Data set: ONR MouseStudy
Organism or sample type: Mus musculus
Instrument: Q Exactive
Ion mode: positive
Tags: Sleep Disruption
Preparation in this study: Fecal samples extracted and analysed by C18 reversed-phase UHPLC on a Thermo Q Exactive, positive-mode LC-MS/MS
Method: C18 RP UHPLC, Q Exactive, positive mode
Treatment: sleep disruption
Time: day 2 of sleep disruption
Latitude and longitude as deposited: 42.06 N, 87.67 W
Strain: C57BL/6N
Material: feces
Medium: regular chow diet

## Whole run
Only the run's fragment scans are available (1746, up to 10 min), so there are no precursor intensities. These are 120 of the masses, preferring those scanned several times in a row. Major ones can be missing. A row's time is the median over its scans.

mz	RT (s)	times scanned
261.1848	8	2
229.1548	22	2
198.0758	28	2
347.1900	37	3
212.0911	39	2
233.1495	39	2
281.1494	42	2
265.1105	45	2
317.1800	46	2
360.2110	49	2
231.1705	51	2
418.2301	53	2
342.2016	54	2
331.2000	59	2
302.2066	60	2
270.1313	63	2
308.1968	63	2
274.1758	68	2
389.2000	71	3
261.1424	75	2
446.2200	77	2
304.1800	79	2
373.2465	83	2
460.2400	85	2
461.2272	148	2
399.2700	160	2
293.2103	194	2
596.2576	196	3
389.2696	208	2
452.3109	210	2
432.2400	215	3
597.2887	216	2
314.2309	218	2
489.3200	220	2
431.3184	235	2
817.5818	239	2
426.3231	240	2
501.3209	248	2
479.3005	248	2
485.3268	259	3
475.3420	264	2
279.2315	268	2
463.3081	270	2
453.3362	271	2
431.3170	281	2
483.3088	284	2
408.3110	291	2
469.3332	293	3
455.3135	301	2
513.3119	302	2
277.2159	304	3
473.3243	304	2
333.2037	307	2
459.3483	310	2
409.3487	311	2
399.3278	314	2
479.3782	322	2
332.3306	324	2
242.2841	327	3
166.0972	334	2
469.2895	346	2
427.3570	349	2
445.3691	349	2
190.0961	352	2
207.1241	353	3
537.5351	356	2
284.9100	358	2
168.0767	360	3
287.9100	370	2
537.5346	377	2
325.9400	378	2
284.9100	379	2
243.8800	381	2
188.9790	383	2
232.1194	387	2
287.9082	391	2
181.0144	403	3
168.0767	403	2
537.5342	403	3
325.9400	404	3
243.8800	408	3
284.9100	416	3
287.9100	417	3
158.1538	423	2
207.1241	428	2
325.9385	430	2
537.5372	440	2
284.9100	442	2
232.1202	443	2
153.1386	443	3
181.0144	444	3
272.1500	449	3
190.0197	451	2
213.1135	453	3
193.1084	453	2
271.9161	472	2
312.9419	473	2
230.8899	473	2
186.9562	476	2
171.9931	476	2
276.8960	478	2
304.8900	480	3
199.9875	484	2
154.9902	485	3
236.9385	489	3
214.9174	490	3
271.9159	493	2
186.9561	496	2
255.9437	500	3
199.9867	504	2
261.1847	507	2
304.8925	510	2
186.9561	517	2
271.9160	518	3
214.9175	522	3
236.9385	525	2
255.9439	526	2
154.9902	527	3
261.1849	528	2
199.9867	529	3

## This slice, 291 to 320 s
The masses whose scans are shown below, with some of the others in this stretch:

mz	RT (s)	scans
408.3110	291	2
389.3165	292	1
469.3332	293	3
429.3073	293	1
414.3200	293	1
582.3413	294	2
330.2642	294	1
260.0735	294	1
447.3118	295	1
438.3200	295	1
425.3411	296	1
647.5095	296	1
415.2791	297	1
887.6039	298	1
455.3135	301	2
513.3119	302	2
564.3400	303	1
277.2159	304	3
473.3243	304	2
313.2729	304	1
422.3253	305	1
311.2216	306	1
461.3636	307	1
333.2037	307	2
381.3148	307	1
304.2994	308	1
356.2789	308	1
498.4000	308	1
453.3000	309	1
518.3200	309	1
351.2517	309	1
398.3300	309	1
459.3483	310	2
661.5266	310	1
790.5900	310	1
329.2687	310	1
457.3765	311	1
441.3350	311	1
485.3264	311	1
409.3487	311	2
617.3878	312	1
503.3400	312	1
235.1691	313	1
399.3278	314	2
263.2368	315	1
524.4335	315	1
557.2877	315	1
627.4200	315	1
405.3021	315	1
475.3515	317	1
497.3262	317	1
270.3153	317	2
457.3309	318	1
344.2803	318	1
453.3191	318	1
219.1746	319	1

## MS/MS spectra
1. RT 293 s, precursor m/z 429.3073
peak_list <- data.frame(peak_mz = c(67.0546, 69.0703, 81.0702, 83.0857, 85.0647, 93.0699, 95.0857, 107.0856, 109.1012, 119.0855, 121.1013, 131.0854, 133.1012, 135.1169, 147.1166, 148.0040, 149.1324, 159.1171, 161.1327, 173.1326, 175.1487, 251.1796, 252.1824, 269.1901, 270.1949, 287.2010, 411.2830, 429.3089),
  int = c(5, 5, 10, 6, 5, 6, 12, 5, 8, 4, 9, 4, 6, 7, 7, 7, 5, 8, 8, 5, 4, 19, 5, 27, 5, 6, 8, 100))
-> By mass alone: 173.1326 C13H17+, 161.1327 C12H17+, 159.1171 C12H15+, 149.1324 C11H17+, 147.1166 C11H15+, 135.1169 C10H15+, 133.1012 C10H13+, 131.0854 C10H11+, 121.1013 C9H13+, 119.0855 C9H11+, 109.1012 C8H13+, 107.0856 C8H11+, 95.0857 C7H11+, 93.0699 C7H9+, 83.0857 C6H11+, 81.0702 C6H9+, 69.0703 C5H9+, 67.0546 C5H7+. Ranked ion formulas (unconfirmed): C21H41N4O5+ 0.24.

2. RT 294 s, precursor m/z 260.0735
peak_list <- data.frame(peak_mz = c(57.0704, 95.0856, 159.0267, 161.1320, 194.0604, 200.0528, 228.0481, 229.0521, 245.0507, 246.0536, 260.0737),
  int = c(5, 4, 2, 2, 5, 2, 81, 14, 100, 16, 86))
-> Likely formula C14H13NO2S ([M+H]+, ion C14H14NO2S+). Estimated probability 0.91.
Peak assignments: 57.0704 C4H9+; 194.0604 C13H8NO+; 228.0481 C13H10NOS+ loss of CH4O; 245.0507 C13H11NO2S+•; 260.0737 precursor

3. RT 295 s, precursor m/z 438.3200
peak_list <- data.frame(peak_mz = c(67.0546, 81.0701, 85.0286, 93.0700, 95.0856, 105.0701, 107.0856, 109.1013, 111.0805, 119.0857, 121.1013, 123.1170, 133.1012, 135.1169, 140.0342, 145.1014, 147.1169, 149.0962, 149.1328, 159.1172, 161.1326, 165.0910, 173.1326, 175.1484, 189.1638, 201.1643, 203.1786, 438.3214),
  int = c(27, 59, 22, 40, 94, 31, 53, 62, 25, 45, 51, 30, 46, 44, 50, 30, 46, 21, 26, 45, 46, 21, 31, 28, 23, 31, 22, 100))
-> Level 4: C25H43NO5 | [M+H]+.
Peak assignments: 67.0546 C5H7+; 81.0701 C6H9+; 85.0286 C4H5O2+; 93.0700 C7H9+; 95.0856 C7H11+; 105.0701 C8H9+; 107.0856 C8H11+; 109.1013 C8H13+; 111.0805 C7H11O+; 119.0857 C9H11+; 121.1013 C9H13+; 123.1170 C9H15+; 133.1012 C10H13+; 135.1169 C10H15+; 140.0342 C6H6NO3+; 145.1014 C11H13+; 147.1169 C11H15+; 149.0962 C10H13O+; 149.1328 C11H17+; 159.1172 C12H15+; 161.1326 C12H17+; 165.0910 C10H13O2+; 173.1326 C13H17+; 175.1484 C13H19+; 189.1638 C14H21+; 201.1643 C15H21+; 203.1786 C15H23+; 438.3214 precursor

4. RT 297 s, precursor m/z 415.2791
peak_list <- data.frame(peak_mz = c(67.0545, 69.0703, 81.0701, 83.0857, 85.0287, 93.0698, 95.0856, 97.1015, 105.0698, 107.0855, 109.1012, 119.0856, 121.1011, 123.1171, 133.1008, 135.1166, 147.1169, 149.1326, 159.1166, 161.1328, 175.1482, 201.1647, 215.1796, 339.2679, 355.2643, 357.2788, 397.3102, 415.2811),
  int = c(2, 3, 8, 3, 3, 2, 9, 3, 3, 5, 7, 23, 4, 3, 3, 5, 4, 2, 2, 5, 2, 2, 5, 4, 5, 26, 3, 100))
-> The ion is C24H40NaO4+. Estimated probability 1.00. Class: Steroids and steroid derivatives.
Peak assignments: 67.0545 C5H7+; 69.0703 C5H9+; 81.0701 C6H9+; 83.0857 C6H11+; 85.0287 C4H5O2+; 93.0698 C7H9+; 95.0856 C7H11+; 97.1015 C7H13+; 105.0698 C8H9+; 107.0855 C8H11+; 109.1012 C8H13+; 119.0856 C9H11+; 121.1011 C9H13+; 123.1171 C9H15+; 133.1008 C10H13+; 135.1166 C10H15+; 147.1169 C11H15+; 149.1326 C11H17+; 159.1166 C12H15+; 161.1328 C12H17+; 175.1482 C13H19+; 201.1647 C15H21+; 215.1796 C16H23+; 355.2643 C24H35O2+; 357.2788 C24H37O2+; 415.2811 precursor

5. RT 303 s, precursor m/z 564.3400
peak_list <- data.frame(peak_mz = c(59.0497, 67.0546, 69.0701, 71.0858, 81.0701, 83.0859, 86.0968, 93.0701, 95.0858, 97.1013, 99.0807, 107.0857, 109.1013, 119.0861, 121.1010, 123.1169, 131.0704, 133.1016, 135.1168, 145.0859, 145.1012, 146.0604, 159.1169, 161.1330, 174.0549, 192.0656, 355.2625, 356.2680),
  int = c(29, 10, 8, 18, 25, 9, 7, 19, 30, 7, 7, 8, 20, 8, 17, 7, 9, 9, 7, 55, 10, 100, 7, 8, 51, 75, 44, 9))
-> By mass alone: 161.1330 C12H17+, 159.1169 C12H15+, 145.1012 C11H13+, 135.1168 C10H15+, 133.1016 C10H13+, 131.0704 C6H11O3+, 123.1169 C9H15+, 121.1010 C9H13+, 119.0861 C9H11+, 109.1013 C8H13+, 107.0857 C8H11+, 99.0807 C6H11O+, 97.1013 C7H13+, 95.0858 C7H11+, 93.0701 C7H9+, 86.0968 C5H12N+, 83.0859 C6H11+, 81.0701 C6H9+, 71.0858 C5H11+, 69.0701 C5H9+, 67.0546 C5H7+, 59.0497 C3H7O+.

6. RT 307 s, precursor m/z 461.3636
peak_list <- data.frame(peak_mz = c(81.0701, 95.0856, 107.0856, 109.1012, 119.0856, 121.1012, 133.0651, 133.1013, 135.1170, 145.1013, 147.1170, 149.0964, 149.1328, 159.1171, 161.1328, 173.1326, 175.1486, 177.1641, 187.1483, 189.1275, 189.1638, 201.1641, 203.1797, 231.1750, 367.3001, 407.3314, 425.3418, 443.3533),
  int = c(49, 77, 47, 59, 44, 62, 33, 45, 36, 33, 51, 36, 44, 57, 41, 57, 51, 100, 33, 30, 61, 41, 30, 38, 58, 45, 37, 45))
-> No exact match. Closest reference: Panaxatriol, CC1(C)CCCC(C)(C2CCC3(C)C2C(O)CC2C4(C)CCC(O)C(C)(C)C4C(O)CC23C)O1 ([M+H-H2O]+ 459.3833), shifted by +1.9793 (+O -CH2). (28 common, 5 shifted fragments) Ion formula C29H49O4+. The formula is firmer than the structure.
Peak assignments: 81.0701 C6H9+; 95.0856 C7H11+; 107.0856 C8H11+; 109.1012 C8H13+; 119.0856 C9H11+; 121.1012 C9H13+; 133.0651 C9H9O+; 133.1013 C10H13+; 135.1170 C10H15+; 145.1013 C11H13+; 147.1170 C11H15+; 149.0964 C10H13O+; 149.1328 C11H17+; 159.1171 C12H15+; 161.1328 C12H17+; 173.1326 C13H17+; 175.1486 C13H19+; 177.1641 C13H21+; 187.1483 C14H19+; 189.1275 C13H17O+; 189.1638 C14H21+; 201.1641 C15H21+; 203.1797 C15H23+; 407.3314 C29H43O+ loss of 3 H2O; 425.3418 C29H45O2+ loss of 2 H2O; 443.3533 C29H47O3+ loss of H2O

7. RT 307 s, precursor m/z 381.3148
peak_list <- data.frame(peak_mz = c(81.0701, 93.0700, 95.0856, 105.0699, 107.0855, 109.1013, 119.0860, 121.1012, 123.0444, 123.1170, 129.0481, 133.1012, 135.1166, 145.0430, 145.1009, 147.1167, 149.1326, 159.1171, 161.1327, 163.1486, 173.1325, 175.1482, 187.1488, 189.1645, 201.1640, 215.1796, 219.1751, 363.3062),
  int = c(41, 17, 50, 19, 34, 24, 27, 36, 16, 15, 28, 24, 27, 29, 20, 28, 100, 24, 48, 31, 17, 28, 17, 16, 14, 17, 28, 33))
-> The ion is C27H41O+. Estimated probability 0.99.
Peak assignments: 81.0701 C6H9+; 93.0700 C7H9+; 95.0856 C7H11+; 105.0699 C8H9+; 107.0855 C8H11+; 109.1013 C8H13+; 119.0860 C9H11+; 121.1012 C9H13+; 123.1170 C9H15+; 133.1012 C10H13+; 135.1166 C10H15+; 145.1009 C11H13+; 147.1167 C11H15+; 149.1326 C11H17+; 159.1171 C12H15+; 161.1327 C12H17+; 163.1486 C12H19+; 173.1325 C13H17+; 175.1482 C13H19+; 187.1488 C14H19+; 189.1645 C14H21+; 201.1640 C15H21+; 215.1796 C16H23+; 219.1751 C15H23O+; 363.3062 C27H39+ loss of H2O

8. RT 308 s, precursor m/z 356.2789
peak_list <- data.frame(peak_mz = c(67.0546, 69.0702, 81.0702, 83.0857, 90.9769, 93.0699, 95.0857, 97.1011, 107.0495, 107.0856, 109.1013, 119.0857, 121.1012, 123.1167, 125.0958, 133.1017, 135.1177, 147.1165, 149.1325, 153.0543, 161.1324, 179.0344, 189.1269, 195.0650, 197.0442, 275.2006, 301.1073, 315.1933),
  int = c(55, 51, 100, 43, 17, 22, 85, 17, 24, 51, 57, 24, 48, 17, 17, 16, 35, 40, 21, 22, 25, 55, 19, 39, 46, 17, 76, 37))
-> Likely formula C20H34O4 ([M+NH4]+, ion C20H38NO4+). Estimated probability 0.85. Class: Prenol lipids.
Peak assignments: 67.0546 C5H7+; 69.0702 C5H9+; 81.0702 C6H9+; 83.0857 C6H11+; 93.0699 C7H9+; 95.0857 C7H11+; 97.1011 C7H13+; 107.0495 C7H7O+; 107.0856 C8H11+; 109.1013 C8H13+; 119.0857 C9H11+; 121.1012 C9H13+; 123.1167 C9H15+; 125.0958 C8H13O+; 133.1017 C10H13+; 135.1177 C10H15+; 147.1165 C11H15+; 149.1325 C11H17+; 153.0543 C8H9O3+; 161.1324 C12H17+; 189.1269 C13H17O+; 275.2006 C18H27O2+

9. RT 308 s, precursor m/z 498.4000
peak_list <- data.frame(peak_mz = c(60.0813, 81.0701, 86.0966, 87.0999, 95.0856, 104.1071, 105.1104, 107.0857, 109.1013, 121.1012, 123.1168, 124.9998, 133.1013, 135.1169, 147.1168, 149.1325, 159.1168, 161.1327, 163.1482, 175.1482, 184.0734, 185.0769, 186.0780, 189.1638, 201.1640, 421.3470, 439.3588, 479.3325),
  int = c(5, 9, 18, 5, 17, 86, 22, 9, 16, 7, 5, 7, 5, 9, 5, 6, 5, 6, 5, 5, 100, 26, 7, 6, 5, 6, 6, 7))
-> By mass alone: 163.1482 C12H19+, 161.1327 C12H17+, 159.1168 C12H15+, 149.1325 C11H17+, 135.1169 C10H15+, 121.1012 C9H13+, 109.1013 C8H13+, 107.0857 C8H11+, 104.1071 C5H14NO+, 95.0856 C7H11+, 86.0966 C5H12N+, 81.0701 C6H9+, 60.0813 C3H10N+.

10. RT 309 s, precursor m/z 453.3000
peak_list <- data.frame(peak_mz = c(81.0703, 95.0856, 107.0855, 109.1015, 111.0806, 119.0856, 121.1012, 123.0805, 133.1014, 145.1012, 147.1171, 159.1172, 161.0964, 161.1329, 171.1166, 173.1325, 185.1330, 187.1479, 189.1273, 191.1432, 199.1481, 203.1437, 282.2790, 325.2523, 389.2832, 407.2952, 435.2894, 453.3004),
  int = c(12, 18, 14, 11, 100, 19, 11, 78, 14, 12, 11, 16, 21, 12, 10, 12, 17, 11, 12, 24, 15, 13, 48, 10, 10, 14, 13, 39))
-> Likely formula C29H40O4 ([M+H]+, ion C29H41O4+). Estimated probability 0.85.
Peak assignments: 81.0703 C6H9+; 95.0856 C7H11+; 107.0855 C8H11+; 109.1015 C8H13+; 111.0806 C7H11O+; 119.0856 C9H11+; 121.1012 C9H13+; 123.0805 C8H11O+; 133.1014 C10H13+; 145.1012 C11H13+; 147.1171 C11H15+; 159.1172 C12H15+; 161.0964 C11H13O+; 161.1329 C12H17+; 171.1166 C13H15+; 173.1325 C13H17+; 185.1330 C14H17+; 187.1479 C14H19+; 189.1273 C13H17O+; 191.1432 C13H19O+; 199.1481 C15H19+; 203.1437 C14H19O+; 325.2523 C23H33O+; 389.2832 C28H37O+ loss of CH2O2 + H2O; 407.2952 C28H39O2+ loss of CH2O2; 435.2894 C29H39O3+ loss of H2O; 453.3004 precursor

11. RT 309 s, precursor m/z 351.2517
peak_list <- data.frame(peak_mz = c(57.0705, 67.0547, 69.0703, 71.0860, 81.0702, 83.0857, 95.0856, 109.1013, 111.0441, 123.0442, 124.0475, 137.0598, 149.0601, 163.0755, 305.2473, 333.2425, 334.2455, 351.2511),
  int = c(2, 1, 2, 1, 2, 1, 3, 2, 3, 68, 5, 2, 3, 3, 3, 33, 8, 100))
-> Best ion formula, uncertain: C21H35O4+. A better scan would help confirm this. Estimated probability 0.89.
Peak assignments: 95.0856 C7H11+; 123.0442 C7H7O2+; 163.0755 C10H11O2+; 333.2425 C21H33O3+ loss of H2O; 351.2511 precursor

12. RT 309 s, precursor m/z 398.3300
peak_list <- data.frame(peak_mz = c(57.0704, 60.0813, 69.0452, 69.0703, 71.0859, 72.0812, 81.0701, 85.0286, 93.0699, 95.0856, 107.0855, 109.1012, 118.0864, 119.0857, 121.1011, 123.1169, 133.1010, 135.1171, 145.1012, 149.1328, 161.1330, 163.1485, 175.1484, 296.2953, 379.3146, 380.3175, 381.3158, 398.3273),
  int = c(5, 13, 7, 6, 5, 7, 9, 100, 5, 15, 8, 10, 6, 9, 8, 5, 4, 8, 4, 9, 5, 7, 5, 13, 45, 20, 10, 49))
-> By mass alone: 163.1485 C12H19+, 161.1330 C12H17+, 149.1328 C11H17+, 135.1171 C10H15+, 123.1169 C9H15+, 121.1011 C9H13+, 119.0857 C9H11+, 118.0864 C5H12NO2+, 109.1012 C8H13+, 107.0855 C8H11+, 95.0856 C7H11+, 85.0286 C4H5O2+, 81.0701 C6H9+, 72.0812 C4H10N+, 71.0859 C5H11+, 69.0703 C5H9+, 69.0452 C3H5N2+, 60.0813 C3H10N+, 57.0704 C4H9+.

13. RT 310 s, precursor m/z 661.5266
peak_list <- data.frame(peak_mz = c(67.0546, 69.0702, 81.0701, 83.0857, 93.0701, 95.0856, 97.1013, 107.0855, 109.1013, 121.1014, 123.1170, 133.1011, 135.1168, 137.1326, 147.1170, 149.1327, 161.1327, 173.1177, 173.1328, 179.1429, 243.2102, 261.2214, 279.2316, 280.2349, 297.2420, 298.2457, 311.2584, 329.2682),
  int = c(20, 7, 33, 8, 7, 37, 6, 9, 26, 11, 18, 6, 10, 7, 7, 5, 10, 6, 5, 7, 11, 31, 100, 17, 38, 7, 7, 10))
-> Ranked ion formulas (unconfirmed): C37H73O9+ 0.57; C36H74N2O6P+ 0.28. The first would be C37H72O9 as [M+H]+. If C37H73O9+: fragments: 329.2682 C19H37O4+, 311.2584 C19H35O3+, 297.2420 C18H33O3+, 279.2316 C18H31O2+, 261.2214 C18H29O+, 243.2102 C18H27+, 179.1429 C12H19O+, 173.1328 C13H17+, 173.1177 C9H17O3+, 161.1327 C12H17+, 149.1327 C11H17+, 147.1170 C11H15+, 137.1326 C10H17+, 135.1168 C10H15+, 133.1011 C10H13+, 123.1170 C9H15+, 121.1014 C9H13+, 109.1013 C8H13+, 107.0855 C8H11+, 97.1013 C7H13+, 95.0856 C7H11+, 93.0701 C7H9+, 83.0857 C6H11+, 81.0701 C6H9+, 69.0702 C5H9+, 67.0546 C5H7+.

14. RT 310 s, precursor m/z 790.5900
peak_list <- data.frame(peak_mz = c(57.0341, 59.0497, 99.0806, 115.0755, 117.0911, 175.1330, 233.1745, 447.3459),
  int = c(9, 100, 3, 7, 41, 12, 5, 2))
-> Likely CC(O)COC(C)COC(C)COC(C)COC(C)COC(C)COC(C)COC(C)COC(C)COC(C)COC(C)COC(C)COC(C)CO (C39H80O14, [M+NH4]+). Estimated probability 0.77.
Possible structures for C39H80O14 [M+NH4]+ (probability): CC(O)COC(C)COC(C)COC(C)COC(C)COC(C)COC(C)COC(C)COC(C)COC(C)COC(C)COC(C)COC(C)CO, p=77%; none of these, p=23%
Peak assignments: 57.0341 C3H5O+; 59.0497 C3H7O+; 115.0755 C6H11O2+; 117.0911 C6H13O2+; 175.1330 C9H19O3+; 233.1745 C12H25O4+

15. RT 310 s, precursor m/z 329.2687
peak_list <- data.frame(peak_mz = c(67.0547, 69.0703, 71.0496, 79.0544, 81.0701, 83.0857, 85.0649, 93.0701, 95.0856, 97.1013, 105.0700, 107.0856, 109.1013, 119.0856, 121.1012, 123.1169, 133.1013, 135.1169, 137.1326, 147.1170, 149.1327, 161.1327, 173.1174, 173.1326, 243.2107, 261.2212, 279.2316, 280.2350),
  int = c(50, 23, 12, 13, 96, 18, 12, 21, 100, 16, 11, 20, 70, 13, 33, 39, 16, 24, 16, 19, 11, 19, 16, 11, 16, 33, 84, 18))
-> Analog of 8-hydroxy-8-(3-octyloxiran-2-yl)octanoic acid (CCCCCCCCC1OC1C(O)CCCCCCC(=O)O); mass difference +14.0157, +CH2. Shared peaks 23, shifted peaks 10. Formula C19H36O4, [M+H]+. Reads as one more CH2 (methylated form or homolog). The scaffold is a hypothesis.
Peak assignments: 79.0544 C6H7+; 81.0701 C6H9+; 83.0857 C6H11+; 85.0649 C5H9O+; 93.0701 C7H9+; 95.0856 C7H11+; 97.1013 C7H13+; 105.0700 C8H9+; 107.0856 C8H11+; 109.1013 C8H13+; 119.0856 C9H11+; 121.1012 C9H13+; 123.1169 C9H15+; 133.1013 C10H13+; 135.1169 C10H15+; 137.1326 C10H17+; 147.1170 C11H15+; 149.1327 C11H17+; 161.1327 C12H17+; 173.1326 C13H17+; 243.2107 C18H27+; 261.2212 C18H29O+; 279.2316 C18H31O2+

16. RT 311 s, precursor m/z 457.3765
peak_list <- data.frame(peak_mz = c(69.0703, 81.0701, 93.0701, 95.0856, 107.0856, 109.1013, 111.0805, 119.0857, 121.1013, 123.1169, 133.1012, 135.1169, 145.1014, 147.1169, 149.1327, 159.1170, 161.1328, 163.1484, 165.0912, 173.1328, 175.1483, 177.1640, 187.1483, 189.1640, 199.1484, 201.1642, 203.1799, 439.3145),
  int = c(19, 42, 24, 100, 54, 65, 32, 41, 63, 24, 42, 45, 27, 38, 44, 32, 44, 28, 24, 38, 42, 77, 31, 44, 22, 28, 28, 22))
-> By mass alone: 173.1328 C13H17+, 163.1484 C12H19+, 161.1328 C12H17+, 159.1170 C12H15+, 149.1327 C11H17+, 147.1169 C11H15+, 145.1014 C11H13+, 135.1169 C10H15+, 133.1012 C10H13+, 123.1169 C9H15+, 121.1013 C9H13+, 119.0857 C9H11+, 109.1013 C8H13+, 107.0856 C8H11+, 95.0856 C7H11+, 93.0701 C7H9+, 81.0701 C6H9+, 69.0703 C5H9+. Ranked ion formulas (unconfirmed): C29H49N2O2+ 0.22.

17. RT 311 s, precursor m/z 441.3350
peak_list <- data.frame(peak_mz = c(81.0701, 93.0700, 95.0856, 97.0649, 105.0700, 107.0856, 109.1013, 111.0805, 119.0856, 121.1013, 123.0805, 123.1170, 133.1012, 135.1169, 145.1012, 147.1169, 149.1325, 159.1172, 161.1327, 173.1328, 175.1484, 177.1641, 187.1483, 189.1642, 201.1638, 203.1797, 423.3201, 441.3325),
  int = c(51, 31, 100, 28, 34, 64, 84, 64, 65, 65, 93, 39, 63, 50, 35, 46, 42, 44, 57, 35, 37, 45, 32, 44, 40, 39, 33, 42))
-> Level 3: related to the [M+H]+ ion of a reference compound, CC(=CCCC(C)C1CCC2(C)C3=CCC4C(C)(C)C(=O)CCC4(C)C3CCC12C)C(=O)O, with -CH2 (-14.0157 Da). (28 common, 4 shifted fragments) So [M+H]+ of C29H44O3. Likely change: one CH2 fewer (demethylated form or lower homolog). The link is tentative.
Peak assignments: 81.0701 C6H9+; 93.0700 C7H9+; 95.0856 C7H11+; 97.0649 C6H9O+; 105.0700 C8H9+; 107.0856 C8H11+; 109.1013 C8H13+; 111.0805 C7H11O+; 119.0856 C9H11+; 121.1013 C9H13+; 123.0805 C8H11O+; 123.1170 C9H15+; 133.1012 C10H13+; 135.1169 C10H15+; 145.1012 C11H13+; 147.1169 C11H15+; 149.1325 C11H17+; 159.1172 C12H15+; 161.1327 C12H17+; 173.1328 C13H17+; 175.1484 C13H19+; 187.1483 C14H19+; 189.1642 C14H21+; 201.1638 C15H21+; 203.1797 C15H23+; 441.3325 precursor

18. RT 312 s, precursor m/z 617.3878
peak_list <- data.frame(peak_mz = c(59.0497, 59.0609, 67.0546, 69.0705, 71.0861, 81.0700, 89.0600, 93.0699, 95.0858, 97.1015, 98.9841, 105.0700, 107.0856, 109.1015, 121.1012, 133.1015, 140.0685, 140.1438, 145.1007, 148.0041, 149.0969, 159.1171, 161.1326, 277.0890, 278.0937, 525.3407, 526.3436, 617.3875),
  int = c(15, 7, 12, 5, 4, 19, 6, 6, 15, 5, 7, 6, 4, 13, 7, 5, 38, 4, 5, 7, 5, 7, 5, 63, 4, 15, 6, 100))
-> Likely formula C30H58O11 ([M+Na]+, ion C30H58NaO11+). Another ion of the same compound would help confirm this. Estimated probability 0.72.
Peak assignments: 59.0497 C3H7O+; 67.0546 C5H7+; 69.0705 C5H9+; 71.0861 C5H11+; 81.0700 C6H9+; 89.0600 C4H9O2+; 93.0699 C7H9+; 95.0858 C7H11+; 97.1015 C7H13+; 105.0700 C8H9+; 107.0856 C8H11+; 109.1015 C8H13+; 121.1012 C9H13+; 133.1015 C10H13+; 145.1007 C11H13+; 149.0969 C10H13O+; 159.1171 C12H15+; 161.1326 C12H17+; 277.0890 C9H18NaO8+; 617.3875 precursor

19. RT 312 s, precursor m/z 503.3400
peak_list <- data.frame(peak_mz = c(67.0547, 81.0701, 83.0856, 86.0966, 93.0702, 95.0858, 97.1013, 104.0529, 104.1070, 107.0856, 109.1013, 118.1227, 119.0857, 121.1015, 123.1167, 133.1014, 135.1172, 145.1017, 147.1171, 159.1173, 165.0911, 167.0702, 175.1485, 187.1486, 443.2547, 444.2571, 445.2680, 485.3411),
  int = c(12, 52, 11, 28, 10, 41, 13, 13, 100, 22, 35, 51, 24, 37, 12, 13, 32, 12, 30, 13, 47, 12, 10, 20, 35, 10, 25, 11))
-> By mass alone: 159.1173 C12H15+, 147.1171 C11H15+, 145.1017 C11H13+, 135.1172 C10H15+, 133.1014 C10H13+, 123.1167 C9H15+, 121.1015 C9H13+, 119.0857 C9H11+, 118.1227 C6H16NO+, 109.1013 C8H13+, 107.0856 C8H11+, 104.1070 C5H14NO+, 97.1013 C7H13+, 95.0858 C7H11+, 93.0702 C7H9+, 86.0966 C5H12N+, 83.0856 C6H11+, 81.0701 C6H9+, 67.0547 C5H7+.

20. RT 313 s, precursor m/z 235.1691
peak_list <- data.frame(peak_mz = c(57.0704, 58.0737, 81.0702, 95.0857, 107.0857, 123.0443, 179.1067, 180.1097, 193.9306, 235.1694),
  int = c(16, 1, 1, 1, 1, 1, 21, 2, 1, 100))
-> Likely 3,5-Ditert-butyl-4-hydroxybenzaldehyde, CC(C)(C)c1cc(C=O)cc(C(C)(C)C)c1O (C15H22O2, [M+H]+). Estimated probability 0.88.
Possible structures for C15H22O2 [M+H]+ (probability): 3,5-Ditert-butyl-4-hydroxybenzaldehyde, CC(C)(C)c1cc(C=O)cc(C(C)(C)C)c1O, p=88%; 3,5-Di-tert-butylsalicylaldehyde, CC(C)(C)c1cc(C=O)c(O)c(C(C)(C)C)c1, p=6%; none of these, p=6%
Peak assignments: 57.0704 C4H9+ from *C(C)(C)C; 81.0702 C6H9+; 95.0857 C7H11+; 179.1067 C11H15O2+ from *c1cc(C=O)cc(C(C)(C)C)c1O; 235.1694 precursor

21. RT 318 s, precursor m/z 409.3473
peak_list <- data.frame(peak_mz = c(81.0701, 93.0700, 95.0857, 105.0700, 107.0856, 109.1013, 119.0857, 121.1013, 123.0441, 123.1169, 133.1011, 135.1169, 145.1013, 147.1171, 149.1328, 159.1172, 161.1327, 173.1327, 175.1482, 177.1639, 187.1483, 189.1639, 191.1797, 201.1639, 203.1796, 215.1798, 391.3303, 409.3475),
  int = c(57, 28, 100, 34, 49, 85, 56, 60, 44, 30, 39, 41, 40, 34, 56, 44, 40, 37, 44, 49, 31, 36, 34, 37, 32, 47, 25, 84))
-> The ion is C29H45O+. A better scan would help confirm this. Estimated probability 0.97.
Peak assignments: 81.0701 C6H9+; 93.0700 C7H9+; 95.0857 C7H11+; 105.0700 C8H9+; 107.0856 C8H11+; 109.1013 C8H13+; 119.0857 C9H11+; 121.1013 C9H13+; 123.1169 C9H15+; 133.1011 C10H13+; 135.1169 C10H15+; 145.1013 C11H13+; 147.1171 C11H15+; 149.1328 C11H17+; 159.1172 C12H15+; 161.1327 C12H17+; 173.1327 C13H17+; 175.1482 C13H19+; 177.1639 C13H21+; 187.1483 C14H19+; 189.1639 C14H21+; 191.1797 C14H23+; 201.1639 C15H21+; 203.1796 C15H23+; 215.1798 C16H23+; 409.3475 precursor

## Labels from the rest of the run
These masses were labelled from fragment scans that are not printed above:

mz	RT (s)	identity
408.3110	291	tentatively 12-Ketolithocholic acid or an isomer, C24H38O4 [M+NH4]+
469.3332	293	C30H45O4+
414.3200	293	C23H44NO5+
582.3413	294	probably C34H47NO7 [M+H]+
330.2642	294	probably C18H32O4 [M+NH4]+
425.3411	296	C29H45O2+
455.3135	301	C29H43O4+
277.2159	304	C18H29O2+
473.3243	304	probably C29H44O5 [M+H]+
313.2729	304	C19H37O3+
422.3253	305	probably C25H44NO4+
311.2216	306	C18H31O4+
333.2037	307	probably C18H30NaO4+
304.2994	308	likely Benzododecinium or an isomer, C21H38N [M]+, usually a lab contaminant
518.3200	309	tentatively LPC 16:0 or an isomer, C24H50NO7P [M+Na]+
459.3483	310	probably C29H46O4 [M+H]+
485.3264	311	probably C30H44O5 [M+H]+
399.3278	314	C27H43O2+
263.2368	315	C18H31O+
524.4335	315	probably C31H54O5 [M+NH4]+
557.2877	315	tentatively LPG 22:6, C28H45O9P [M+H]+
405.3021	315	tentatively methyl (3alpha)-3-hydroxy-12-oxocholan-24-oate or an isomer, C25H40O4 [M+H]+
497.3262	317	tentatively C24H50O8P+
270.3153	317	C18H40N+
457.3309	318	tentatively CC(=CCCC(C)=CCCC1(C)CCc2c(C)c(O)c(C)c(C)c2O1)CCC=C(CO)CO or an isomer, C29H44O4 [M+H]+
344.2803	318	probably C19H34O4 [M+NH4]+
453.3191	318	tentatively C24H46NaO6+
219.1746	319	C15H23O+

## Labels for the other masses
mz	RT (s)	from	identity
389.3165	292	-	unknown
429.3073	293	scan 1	unknown
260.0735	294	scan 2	probably C14H13NO2S [M+H]+
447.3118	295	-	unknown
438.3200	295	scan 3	probably C25H43NO5 [M+H]+
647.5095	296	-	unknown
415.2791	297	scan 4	C24H40NaO4+
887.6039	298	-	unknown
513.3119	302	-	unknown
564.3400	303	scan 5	unknown
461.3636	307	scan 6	C29H49O4+
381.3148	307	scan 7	C27H41O+
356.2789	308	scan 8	probably C20H34O4 [M+NH4]+
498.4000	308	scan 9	unknown
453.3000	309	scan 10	probably C29H40O4 [M+H]+
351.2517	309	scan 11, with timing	tentatively C21H35O4+, though it may just be [M+Na]+ of the molecule that gives 329.2687 (C19H36O4)
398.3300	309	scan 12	unknown
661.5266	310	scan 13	unknown
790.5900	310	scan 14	likely CC(O)COC(C)COC(C)COC(C)COC(C)COC(C)COC(C)COC(C)COC(C)COC(C)COC(C)COC(C)COC(C)CO, C39H80O14 [M+NH4]+, usually a lab contaminant
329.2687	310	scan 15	probably C19H36O4 [M+H]+
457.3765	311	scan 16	unknown
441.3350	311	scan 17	probably C29H44O3 [M+H]+
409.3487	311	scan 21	probably C29H45O+
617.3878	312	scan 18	probably C30H58O11 [M+Na]+
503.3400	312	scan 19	unknown
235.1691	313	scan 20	likely 3,5-Ditert-butyl-4-hydroxybenzaldehyde, C15H22O2 [M+H]+, usually a lab contaminant
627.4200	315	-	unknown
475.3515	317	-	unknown